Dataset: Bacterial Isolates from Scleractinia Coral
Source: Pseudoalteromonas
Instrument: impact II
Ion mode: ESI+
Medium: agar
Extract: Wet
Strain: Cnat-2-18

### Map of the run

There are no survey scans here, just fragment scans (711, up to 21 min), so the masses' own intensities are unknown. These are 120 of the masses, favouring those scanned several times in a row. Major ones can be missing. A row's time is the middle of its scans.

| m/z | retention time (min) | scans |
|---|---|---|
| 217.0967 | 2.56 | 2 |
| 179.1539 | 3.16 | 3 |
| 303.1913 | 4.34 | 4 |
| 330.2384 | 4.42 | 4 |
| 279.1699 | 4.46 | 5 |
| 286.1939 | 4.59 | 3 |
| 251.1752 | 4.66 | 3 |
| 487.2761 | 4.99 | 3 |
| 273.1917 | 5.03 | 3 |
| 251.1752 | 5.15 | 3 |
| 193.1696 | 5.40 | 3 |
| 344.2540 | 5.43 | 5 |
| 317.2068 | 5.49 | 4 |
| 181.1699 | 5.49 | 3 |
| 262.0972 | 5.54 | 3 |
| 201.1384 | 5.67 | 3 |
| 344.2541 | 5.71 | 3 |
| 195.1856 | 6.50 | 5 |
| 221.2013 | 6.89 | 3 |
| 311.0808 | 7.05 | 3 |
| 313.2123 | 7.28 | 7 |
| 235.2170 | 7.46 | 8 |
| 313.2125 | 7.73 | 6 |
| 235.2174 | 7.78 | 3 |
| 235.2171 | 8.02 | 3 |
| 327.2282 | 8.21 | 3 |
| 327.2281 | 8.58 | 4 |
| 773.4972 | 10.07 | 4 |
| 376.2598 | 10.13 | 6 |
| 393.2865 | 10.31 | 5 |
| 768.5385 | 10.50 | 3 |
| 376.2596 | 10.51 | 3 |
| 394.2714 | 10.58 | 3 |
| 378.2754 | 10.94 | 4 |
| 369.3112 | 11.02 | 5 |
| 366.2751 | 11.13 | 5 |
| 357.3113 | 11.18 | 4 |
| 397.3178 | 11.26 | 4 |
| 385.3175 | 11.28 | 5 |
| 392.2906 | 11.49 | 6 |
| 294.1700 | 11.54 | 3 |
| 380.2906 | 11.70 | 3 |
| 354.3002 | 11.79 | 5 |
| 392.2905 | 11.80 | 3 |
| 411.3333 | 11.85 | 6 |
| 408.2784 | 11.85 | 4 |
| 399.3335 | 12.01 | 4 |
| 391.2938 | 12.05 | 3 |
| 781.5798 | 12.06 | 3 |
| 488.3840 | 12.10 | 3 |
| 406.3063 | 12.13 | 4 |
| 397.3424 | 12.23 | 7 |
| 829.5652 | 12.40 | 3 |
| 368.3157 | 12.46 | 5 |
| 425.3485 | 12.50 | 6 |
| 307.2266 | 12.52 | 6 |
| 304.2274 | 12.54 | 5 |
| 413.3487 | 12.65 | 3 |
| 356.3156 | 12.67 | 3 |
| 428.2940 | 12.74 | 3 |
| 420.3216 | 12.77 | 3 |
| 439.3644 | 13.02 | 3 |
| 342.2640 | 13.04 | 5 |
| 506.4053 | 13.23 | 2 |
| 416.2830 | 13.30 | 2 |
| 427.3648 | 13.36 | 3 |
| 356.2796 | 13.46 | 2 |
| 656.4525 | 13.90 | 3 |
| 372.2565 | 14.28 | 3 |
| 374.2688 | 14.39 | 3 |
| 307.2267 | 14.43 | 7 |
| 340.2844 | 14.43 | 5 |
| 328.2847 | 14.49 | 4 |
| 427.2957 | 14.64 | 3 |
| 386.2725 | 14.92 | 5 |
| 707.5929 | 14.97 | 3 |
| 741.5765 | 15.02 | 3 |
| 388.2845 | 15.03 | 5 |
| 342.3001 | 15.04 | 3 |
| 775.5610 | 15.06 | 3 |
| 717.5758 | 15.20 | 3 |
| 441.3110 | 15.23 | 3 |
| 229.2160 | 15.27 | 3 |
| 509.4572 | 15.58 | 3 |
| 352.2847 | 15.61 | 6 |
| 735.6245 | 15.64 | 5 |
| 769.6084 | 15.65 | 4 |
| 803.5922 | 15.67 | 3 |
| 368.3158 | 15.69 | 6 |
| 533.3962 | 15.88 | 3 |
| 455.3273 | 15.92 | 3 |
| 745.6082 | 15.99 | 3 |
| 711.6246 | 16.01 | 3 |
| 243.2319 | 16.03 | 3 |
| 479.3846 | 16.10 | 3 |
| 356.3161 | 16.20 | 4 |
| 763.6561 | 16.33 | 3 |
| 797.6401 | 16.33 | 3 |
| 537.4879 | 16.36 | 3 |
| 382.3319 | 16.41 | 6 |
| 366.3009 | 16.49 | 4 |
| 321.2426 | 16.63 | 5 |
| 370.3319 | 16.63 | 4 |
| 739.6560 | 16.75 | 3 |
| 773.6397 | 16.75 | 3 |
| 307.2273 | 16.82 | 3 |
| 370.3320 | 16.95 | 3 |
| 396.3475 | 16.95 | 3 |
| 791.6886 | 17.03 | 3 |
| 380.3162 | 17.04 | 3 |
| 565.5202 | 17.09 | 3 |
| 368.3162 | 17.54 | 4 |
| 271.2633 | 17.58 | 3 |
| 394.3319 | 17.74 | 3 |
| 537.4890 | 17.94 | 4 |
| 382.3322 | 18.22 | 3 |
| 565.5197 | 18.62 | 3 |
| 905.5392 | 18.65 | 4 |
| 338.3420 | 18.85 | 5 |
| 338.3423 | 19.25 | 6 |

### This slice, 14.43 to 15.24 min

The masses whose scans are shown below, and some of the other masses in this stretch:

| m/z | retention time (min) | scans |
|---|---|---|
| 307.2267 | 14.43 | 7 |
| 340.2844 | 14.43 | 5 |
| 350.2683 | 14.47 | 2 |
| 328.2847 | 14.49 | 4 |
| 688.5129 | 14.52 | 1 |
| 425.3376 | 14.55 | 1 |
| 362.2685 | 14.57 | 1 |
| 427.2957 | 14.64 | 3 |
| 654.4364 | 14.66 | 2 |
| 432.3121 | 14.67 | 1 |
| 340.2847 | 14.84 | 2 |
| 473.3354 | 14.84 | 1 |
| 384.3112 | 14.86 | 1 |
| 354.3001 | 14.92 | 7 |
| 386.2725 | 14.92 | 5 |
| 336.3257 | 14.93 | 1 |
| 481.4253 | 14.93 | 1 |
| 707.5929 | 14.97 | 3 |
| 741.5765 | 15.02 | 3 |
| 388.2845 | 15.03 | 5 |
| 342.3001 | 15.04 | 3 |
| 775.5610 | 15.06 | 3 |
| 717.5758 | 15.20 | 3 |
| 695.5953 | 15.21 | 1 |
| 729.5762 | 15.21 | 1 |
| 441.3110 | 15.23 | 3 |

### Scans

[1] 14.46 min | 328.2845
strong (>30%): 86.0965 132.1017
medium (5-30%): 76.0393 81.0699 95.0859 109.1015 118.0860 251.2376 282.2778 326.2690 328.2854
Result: Level 3: C19H37NO3 | [M+H]+ | CCCCCCCCCCCCC(=O)NC(CC(C)C)C(=O)O or isomer Branching and double-bond position are not determined by this spectrum.
Peaks:
81.0699 = C6H9+
86.0965 = C5H12N+
95.0859 = C7H11+
109.1015 = C8H13+
132.1017 = C6H14NO2+
328.2854 = precursor

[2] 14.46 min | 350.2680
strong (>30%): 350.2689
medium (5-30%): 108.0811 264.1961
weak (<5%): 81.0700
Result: Composition C21H36NO3+; not identified further.
Peaks:
81.0700 = C6H9+
108.0811 = C7H10N+
264.1961 = C16H26NO2+
350.2689 = precursor

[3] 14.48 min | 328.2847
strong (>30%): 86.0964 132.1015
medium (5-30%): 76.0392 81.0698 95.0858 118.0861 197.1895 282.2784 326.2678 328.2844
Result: Level 2: C19H37NO3 | [M+H]+ | CCCCCCCCCCCCC(=O)NC(CC(C)C)C(=O)O Chain, branch and double-bond positions are not determined.
Peaks:
81.0698 = C6H9+
86.0964 = C5H12N+
95.0858 = C7H11+
132.1015 = C6H14NO2+
197.1895 = C13H25O+
328.2844 = precursor

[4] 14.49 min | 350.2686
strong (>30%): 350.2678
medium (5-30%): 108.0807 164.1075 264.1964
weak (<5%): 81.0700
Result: Composition C21H36NO3+; not identified further.
Peaks:
81.0700 = C6H9+
108.0807 = C7H10N+
164.1075 = C10H14NO+
264.1964 = C16H26NO2+
350.2678 = precursor

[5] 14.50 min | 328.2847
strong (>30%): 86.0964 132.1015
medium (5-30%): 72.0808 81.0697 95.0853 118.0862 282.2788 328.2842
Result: [M+H]+ of C19H37NO3; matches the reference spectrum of CCCCCCCCCCCCC(=O)NC(CC(C)C)C(=O)O. Chain, branch and double-bond positions are not determined.
Peaks:
81.0697 = C6H9+
86.0964 = C5H12N+
95.0853 = C7H11+
132.1015 = C6H14NO2+
328.2842 = precursor

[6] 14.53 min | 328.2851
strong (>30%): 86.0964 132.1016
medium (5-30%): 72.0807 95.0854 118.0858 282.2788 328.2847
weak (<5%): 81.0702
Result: [M+H]+ of C19H37NO3; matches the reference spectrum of CCCCCCCCCCCCC(=O)NC(CC(C)C)C(=O)O. Branching and double-bond position are not determined by this spectrum.
Peaks:
81.0702 = C6H9+
86.0964 = C5H12N+
95.0854 = C7H11+
132.1016 = C6H14NO2+
328.2847 = precursor

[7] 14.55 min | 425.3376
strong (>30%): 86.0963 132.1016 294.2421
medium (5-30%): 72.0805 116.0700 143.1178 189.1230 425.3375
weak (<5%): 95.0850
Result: C24H45N2O4+; most likely C24H44N2O4 as [M+H]+. No structure assigned.
Peaks:
72.0805 = C4H10N+
86.0963 = C5H12N+
95.0850 = C7H11+
116.0700 = C5H10NO2+
132.1016 = C6H14NO2+
143.1178 = C7H15N2O+
189.1230 = C8H17N2O3+
294.2421 = C18H32NO2+
425.3375 = precursor

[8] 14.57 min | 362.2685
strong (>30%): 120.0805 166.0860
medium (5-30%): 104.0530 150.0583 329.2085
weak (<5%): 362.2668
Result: [M+H]+ of C22H35NO3; a weak lead is methyl (2S)-2-(dodecanoylamino)-3-phenylpropanoate, CCCCCCCCCCCC(=O)NC(Cc1ccccc1)C(=O)OC or something close to it.
Peaks:
120.0805 = C8H10N+
166.0860 = C9H12NO2+
362.2668 = precursor

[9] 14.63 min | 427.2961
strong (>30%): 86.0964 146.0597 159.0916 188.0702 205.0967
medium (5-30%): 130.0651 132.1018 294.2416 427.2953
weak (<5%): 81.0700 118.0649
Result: C26H39N2O3+; most likely C26H38N2O3 as [M+H]+. No structure assigned.
Peaks:
81.0700 = C6H9+
86.0964 = C5H12N+
118.0649 = C8H8N+
130.0651 = C9H8N+
132.1018 = C6H14NO2+
146.0597 = C9H8NO+
159.0916 = C10H11N2+
188.0702 = C11H10NO2+
205.0967 = C11H13N2O2+
294.2416 = C18H32NO2+
427.2953 = precursor

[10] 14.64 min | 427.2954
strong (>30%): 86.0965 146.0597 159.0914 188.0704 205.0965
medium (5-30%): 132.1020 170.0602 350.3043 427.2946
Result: C26H39N2O3+; most likely C26H38N2O3 as [M+H]+. No structure assigned.
Peaks:
86.0965 = C5H12N+
132.1020 = C6H14NO2+
146.0597 = C9H8NO+
159.0914 = C10H11N2+
170.0602 = C11H8NO+
188.0704 = C11H10NO2+
205.0965 = C11H13N2O2+
427.2946 = precursor

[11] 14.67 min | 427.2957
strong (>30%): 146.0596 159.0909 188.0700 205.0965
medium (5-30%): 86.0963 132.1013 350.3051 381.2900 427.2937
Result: C26H39N2O3+; most likely C26H38N2O3 as [M+H]+. No structure assigned.
Peaks:
86.0963 = C5H12N+
132.1013 = C6H14NO2+
146.0596 = C9H8NO+
159.0909 = C10H11N2+
188.0700 = C11H10NO2+
205.0965 = C11H13N2O2+
381.2900 = C25H37N2O+
427.2937 = precursor

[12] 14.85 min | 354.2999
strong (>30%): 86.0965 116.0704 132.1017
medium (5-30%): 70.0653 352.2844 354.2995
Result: Composition C21H40NO3+; not identified further. Class: Carboxylic acids and derivatives.
Peaks:
70.0653 = C4H8N+
86.0965 = C5H12N+
116.0704 = C5H10NO2+
132.1017 = C6H14NO2+
354.2995 = precursor

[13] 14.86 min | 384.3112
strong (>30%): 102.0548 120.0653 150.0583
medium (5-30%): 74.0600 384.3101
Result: Composition C22H42NO4+; not identified further. Class: Carboxylic acids and derivatives.
Peaks:
74.0600 = C3H8NO+
102.0548 = C4H8NO2+
120.0653 = C4H10NO3+
384.3101 = precursor

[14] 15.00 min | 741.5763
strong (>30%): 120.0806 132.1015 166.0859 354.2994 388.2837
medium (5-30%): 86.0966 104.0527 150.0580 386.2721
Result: Small ions: 120.0806 C8H10N+, 86.0966 C5H12N+. Possible markers: 120.0806 (phenylalanine immonium), 86.0966 (leucine or isoleucine immonium). No formula scored well. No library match.

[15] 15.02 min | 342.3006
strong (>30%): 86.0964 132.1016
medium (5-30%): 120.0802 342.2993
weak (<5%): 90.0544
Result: [M+H]+ of C20H39NO3; a weak lead is 2-(tetradecanoylamino)hexanoic acid, CCCCCCCCCCCCCC(=O)NC(CCCC)C(=O)O or something close to it. Class: Carboxylic acids and derivatives.
Peaks:
86.0964 = C5H12N+
90.0544 = C3H8NO2+
120.0802 = C8H10N+
132.1016 = C6H14NO2+
342.2993 = precursor

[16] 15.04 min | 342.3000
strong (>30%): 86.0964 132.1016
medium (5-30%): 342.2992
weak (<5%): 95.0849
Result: C20H40NO3+; most likely C20H39NO3 as [M+H]+. No structure assigned.
Peaks:
86.0964 = C5H12N+
95.0849 = C7H11+
132.1016 = C6H14NO2+
342.2992 = precursor
Structure candidates for C20H39NO3 [M+H]+, most likely first:
0.20 Leu-C14:0, CCCCCCCCCCCCCC(=O)NC(CC(C)C)C(=O)O
0.80 other

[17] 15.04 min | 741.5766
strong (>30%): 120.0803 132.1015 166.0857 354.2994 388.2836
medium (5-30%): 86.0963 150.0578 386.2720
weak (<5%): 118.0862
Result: Small ions: 120.0803 C8H10N+, 86.0963 C5H12N+. Possible markers: 120.0803 (phenylalanine immonium), 86.0963 (leucine or isoleucine immonium). Candidate ion formulas, none certain: C45H77N2O6+ 0.32. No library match.

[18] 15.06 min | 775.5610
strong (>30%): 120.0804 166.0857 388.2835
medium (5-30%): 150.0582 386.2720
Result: C48H75N2O6+; most likely C24H37NO3 as [2M+H]+. No structure assigned. Another ion of the same compound would help confirm this.
Peaks:
120.0804 = C8H10N+
166.0857 = C9H12NO2+
388.2835 = C24H38NO3+

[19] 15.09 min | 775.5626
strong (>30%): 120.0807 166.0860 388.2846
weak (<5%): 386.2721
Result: C48H75N2O6+; most likely C24H37NO3 as [2M+H]+. No structure assigned. Another ion of the same compound would help confirm this.
Peaks:
120.0807 = C8H10N+
166.0860 = C9H12NO2+
388.2846 = C24H38NO3+

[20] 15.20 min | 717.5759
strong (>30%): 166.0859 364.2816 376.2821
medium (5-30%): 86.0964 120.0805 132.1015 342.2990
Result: Small ions: 120.0805 C8H10N+, 86.0964 C5H12N+. Possible markers: 120.0805 (phenylalanine immonium). No formula scored well. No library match.

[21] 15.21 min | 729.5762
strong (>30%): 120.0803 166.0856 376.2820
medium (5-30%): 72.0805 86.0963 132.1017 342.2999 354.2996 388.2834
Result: Small ions: 132.1017 C6H14NO2+, 120.0803 C8H10N+, 86.0963 C5H12N+, 72.0805 C4H10N+. Possible markers: 120.0803 (phenylalanine immonium). Candidate ion formulas, none certain: C44H77N2O6+ 0.16. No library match.

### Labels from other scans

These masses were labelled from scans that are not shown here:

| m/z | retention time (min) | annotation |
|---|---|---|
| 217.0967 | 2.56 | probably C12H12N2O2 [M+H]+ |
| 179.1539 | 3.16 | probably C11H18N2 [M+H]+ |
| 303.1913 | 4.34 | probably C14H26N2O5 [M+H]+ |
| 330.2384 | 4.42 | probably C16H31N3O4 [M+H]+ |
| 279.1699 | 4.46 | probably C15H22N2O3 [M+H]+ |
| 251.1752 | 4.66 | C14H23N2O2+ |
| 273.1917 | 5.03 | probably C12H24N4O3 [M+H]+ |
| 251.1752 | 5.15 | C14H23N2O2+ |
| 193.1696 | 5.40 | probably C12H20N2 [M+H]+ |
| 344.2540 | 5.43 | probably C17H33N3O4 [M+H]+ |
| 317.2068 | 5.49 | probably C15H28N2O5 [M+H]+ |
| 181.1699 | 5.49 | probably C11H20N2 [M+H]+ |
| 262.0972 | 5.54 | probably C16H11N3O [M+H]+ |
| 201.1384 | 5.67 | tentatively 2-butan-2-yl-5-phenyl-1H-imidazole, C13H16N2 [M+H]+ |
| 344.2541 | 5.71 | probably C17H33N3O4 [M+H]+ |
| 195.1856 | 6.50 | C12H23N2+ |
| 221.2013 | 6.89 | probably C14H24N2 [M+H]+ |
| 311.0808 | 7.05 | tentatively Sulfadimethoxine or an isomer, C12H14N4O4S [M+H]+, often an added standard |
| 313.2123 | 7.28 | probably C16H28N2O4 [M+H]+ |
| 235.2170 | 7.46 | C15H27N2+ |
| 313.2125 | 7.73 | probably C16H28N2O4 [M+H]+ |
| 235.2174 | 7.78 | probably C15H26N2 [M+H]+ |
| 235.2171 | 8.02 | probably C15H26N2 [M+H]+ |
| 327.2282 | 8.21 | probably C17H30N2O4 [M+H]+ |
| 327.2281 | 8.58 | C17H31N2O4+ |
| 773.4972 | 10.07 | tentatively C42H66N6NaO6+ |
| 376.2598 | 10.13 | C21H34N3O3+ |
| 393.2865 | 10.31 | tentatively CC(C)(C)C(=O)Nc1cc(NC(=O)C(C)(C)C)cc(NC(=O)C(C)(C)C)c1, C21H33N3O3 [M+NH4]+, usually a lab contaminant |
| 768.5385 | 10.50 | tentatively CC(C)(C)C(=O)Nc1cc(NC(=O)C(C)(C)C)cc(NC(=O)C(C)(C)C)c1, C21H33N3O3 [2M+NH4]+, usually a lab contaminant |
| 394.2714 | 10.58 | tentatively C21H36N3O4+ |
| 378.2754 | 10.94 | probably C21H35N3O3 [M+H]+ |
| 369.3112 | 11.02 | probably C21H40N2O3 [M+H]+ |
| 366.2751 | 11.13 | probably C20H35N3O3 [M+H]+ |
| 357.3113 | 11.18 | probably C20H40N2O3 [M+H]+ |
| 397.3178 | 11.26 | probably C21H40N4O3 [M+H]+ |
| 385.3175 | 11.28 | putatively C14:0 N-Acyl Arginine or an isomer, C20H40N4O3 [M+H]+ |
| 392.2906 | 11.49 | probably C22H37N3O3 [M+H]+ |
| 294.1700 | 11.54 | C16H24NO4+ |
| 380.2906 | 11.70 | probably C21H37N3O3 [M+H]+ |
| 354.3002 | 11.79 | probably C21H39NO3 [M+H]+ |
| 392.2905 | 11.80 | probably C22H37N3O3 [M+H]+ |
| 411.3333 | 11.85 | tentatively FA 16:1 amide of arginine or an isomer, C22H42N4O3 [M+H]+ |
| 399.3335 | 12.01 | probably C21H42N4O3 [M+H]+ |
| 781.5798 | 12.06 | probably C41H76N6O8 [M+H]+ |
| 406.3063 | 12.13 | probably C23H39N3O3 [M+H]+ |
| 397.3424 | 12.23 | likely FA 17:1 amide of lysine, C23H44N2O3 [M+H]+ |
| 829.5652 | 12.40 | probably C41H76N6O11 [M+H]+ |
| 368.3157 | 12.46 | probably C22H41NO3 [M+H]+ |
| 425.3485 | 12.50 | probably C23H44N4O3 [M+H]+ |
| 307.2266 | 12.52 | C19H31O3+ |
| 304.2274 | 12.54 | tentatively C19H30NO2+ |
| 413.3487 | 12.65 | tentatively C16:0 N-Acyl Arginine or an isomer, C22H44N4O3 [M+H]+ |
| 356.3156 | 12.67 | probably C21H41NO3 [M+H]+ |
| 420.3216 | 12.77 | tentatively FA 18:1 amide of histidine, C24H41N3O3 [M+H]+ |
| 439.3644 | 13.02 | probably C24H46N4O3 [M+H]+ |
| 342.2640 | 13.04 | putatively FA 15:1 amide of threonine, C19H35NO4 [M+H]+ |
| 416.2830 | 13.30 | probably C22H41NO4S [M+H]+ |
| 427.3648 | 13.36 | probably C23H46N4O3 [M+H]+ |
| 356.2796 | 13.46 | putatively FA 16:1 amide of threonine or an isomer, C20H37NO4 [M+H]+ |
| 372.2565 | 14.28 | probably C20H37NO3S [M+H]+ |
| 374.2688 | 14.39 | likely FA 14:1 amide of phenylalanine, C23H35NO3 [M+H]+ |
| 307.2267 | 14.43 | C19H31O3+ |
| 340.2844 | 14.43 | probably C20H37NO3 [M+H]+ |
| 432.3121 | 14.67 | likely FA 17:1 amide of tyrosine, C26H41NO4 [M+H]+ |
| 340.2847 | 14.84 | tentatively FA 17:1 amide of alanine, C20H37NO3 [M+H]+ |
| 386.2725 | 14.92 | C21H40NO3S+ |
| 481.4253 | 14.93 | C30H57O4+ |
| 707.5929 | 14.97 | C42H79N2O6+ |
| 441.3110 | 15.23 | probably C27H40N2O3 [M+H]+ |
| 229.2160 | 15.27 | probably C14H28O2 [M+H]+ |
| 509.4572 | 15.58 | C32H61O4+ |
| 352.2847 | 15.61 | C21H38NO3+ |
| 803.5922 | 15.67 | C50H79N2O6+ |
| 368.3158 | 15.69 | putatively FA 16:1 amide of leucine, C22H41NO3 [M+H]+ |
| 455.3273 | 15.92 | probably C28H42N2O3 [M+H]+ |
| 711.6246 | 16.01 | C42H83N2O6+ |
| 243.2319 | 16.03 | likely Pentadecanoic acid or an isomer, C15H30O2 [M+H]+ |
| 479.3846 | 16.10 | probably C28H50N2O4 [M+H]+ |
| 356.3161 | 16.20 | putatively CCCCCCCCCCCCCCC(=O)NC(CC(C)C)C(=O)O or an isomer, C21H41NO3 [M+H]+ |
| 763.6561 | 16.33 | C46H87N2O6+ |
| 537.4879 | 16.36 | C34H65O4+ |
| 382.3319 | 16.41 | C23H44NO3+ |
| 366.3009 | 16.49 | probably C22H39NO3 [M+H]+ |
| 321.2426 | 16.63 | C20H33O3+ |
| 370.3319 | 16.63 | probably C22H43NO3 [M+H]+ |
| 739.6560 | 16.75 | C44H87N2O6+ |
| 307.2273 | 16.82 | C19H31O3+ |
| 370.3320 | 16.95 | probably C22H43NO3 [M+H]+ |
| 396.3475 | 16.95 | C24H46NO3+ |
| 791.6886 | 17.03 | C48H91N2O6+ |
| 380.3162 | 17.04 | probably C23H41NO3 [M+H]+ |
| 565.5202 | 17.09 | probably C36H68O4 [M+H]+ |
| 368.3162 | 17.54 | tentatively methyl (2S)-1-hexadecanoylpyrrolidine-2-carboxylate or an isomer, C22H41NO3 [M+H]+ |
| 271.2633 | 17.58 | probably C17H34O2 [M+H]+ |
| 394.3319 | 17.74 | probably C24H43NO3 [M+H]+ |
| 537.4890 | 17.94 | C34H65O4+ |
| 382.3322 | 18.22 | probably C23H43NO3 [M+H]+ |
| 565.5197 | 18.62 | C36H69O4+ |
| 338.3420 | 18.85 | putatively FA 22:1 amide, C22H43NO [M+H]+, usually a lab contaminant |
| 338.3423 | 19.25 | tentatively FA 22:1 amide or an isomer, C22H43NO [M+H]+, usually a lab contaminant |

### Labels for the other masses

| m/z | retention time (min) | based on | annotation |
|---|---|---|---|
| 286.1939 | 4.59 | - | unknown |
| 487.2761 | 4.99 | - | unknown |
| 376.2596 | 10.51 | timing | probably [M+H]+ of the molecule that gives 768.5385 (C21H33N3O3), usually a lab contaminant |
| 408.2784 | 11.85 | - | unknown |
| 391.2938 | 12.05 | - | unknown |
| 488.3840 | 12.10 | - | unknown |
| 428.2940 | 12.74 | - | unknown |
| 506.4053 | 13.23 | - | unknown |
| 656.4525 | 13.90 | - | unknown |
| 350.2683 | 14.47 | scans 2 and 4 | C21H36NO3+ |
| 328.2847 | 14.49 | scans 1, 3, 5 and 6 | putatively CCCCCCCCCCCCC(=O)NC(CC(C)C)C(=O)O or an isomer, C19H37NO3 [M+H]+ |
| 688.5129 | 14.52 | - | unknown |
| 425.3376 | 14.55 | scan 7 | probably C24H44N2O4 [M+H]+ |
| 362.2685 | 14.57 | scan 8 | tentatively methyl (2S)-2-(dodecanoylamino)-3-phenylpropanoate or an isomer, C22H35NO3 [M+H]+ |
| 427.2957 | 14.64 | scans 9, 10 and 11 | probably C26H38N2O3 [M+H]+ |
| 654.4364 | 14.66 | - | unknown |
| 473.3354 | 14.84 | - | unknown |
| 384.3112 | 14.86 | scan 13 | C22H42NO4+ |
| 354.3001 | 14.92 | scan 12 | C21H40NO3+ |
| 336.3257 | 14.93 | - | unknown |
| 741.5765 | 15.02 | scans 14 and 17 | unknown |
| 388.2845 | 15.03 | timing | probably [M+H]+ of the molecule that gives 775.5610 (C24H37NO3) |
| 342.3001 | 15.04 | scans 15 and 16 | tentatively 2-(tetradecanoylamino)hexanoic acid or an isomer, C20H39NO3 [M+H]+ |
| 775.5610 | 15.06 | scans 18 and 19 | probably C24H37NO3 [2M+H]+ |
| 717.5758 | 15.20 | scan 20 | unknown |
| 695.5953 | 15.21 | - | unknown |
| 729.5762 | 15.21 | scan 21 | unknown |
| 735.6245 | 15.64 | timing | probably [2M+H]+ of the molecule that gives 368.3158 (putatively FA 16:1 amide of leucine) |
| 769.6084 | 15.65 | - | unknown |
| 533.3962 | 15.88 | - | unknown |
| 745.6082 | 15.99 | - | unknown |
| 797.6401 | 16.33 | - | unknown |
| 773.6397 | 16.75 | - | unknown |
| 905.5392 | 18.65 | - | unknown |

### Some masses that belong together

- At 10.50 min, 2 masses probably come from one molecule, tentatively CC(C)(C)C(=O)Nc1cc(NC(=O)C(C)(C)C)cc(NC(=O)C(C)(C)C)c1 (C21H33N3O3), usually a lab contaminant: 768.5385 [2M+NH4]+ and 376.2596 [M+H]+.
- At 15.06 min, 2 masses probably come from one molecule, C24H37NO3: 775.5610 [2M+H]+ and 388.2845 [M+H]+.
- At 15.69 min, 2 masses probably come from one molecule, putatively FA 16:1 amide of leucine (C22H41NO3): 368.3158 [M+H]+ and 735.6245 [2M+H]+.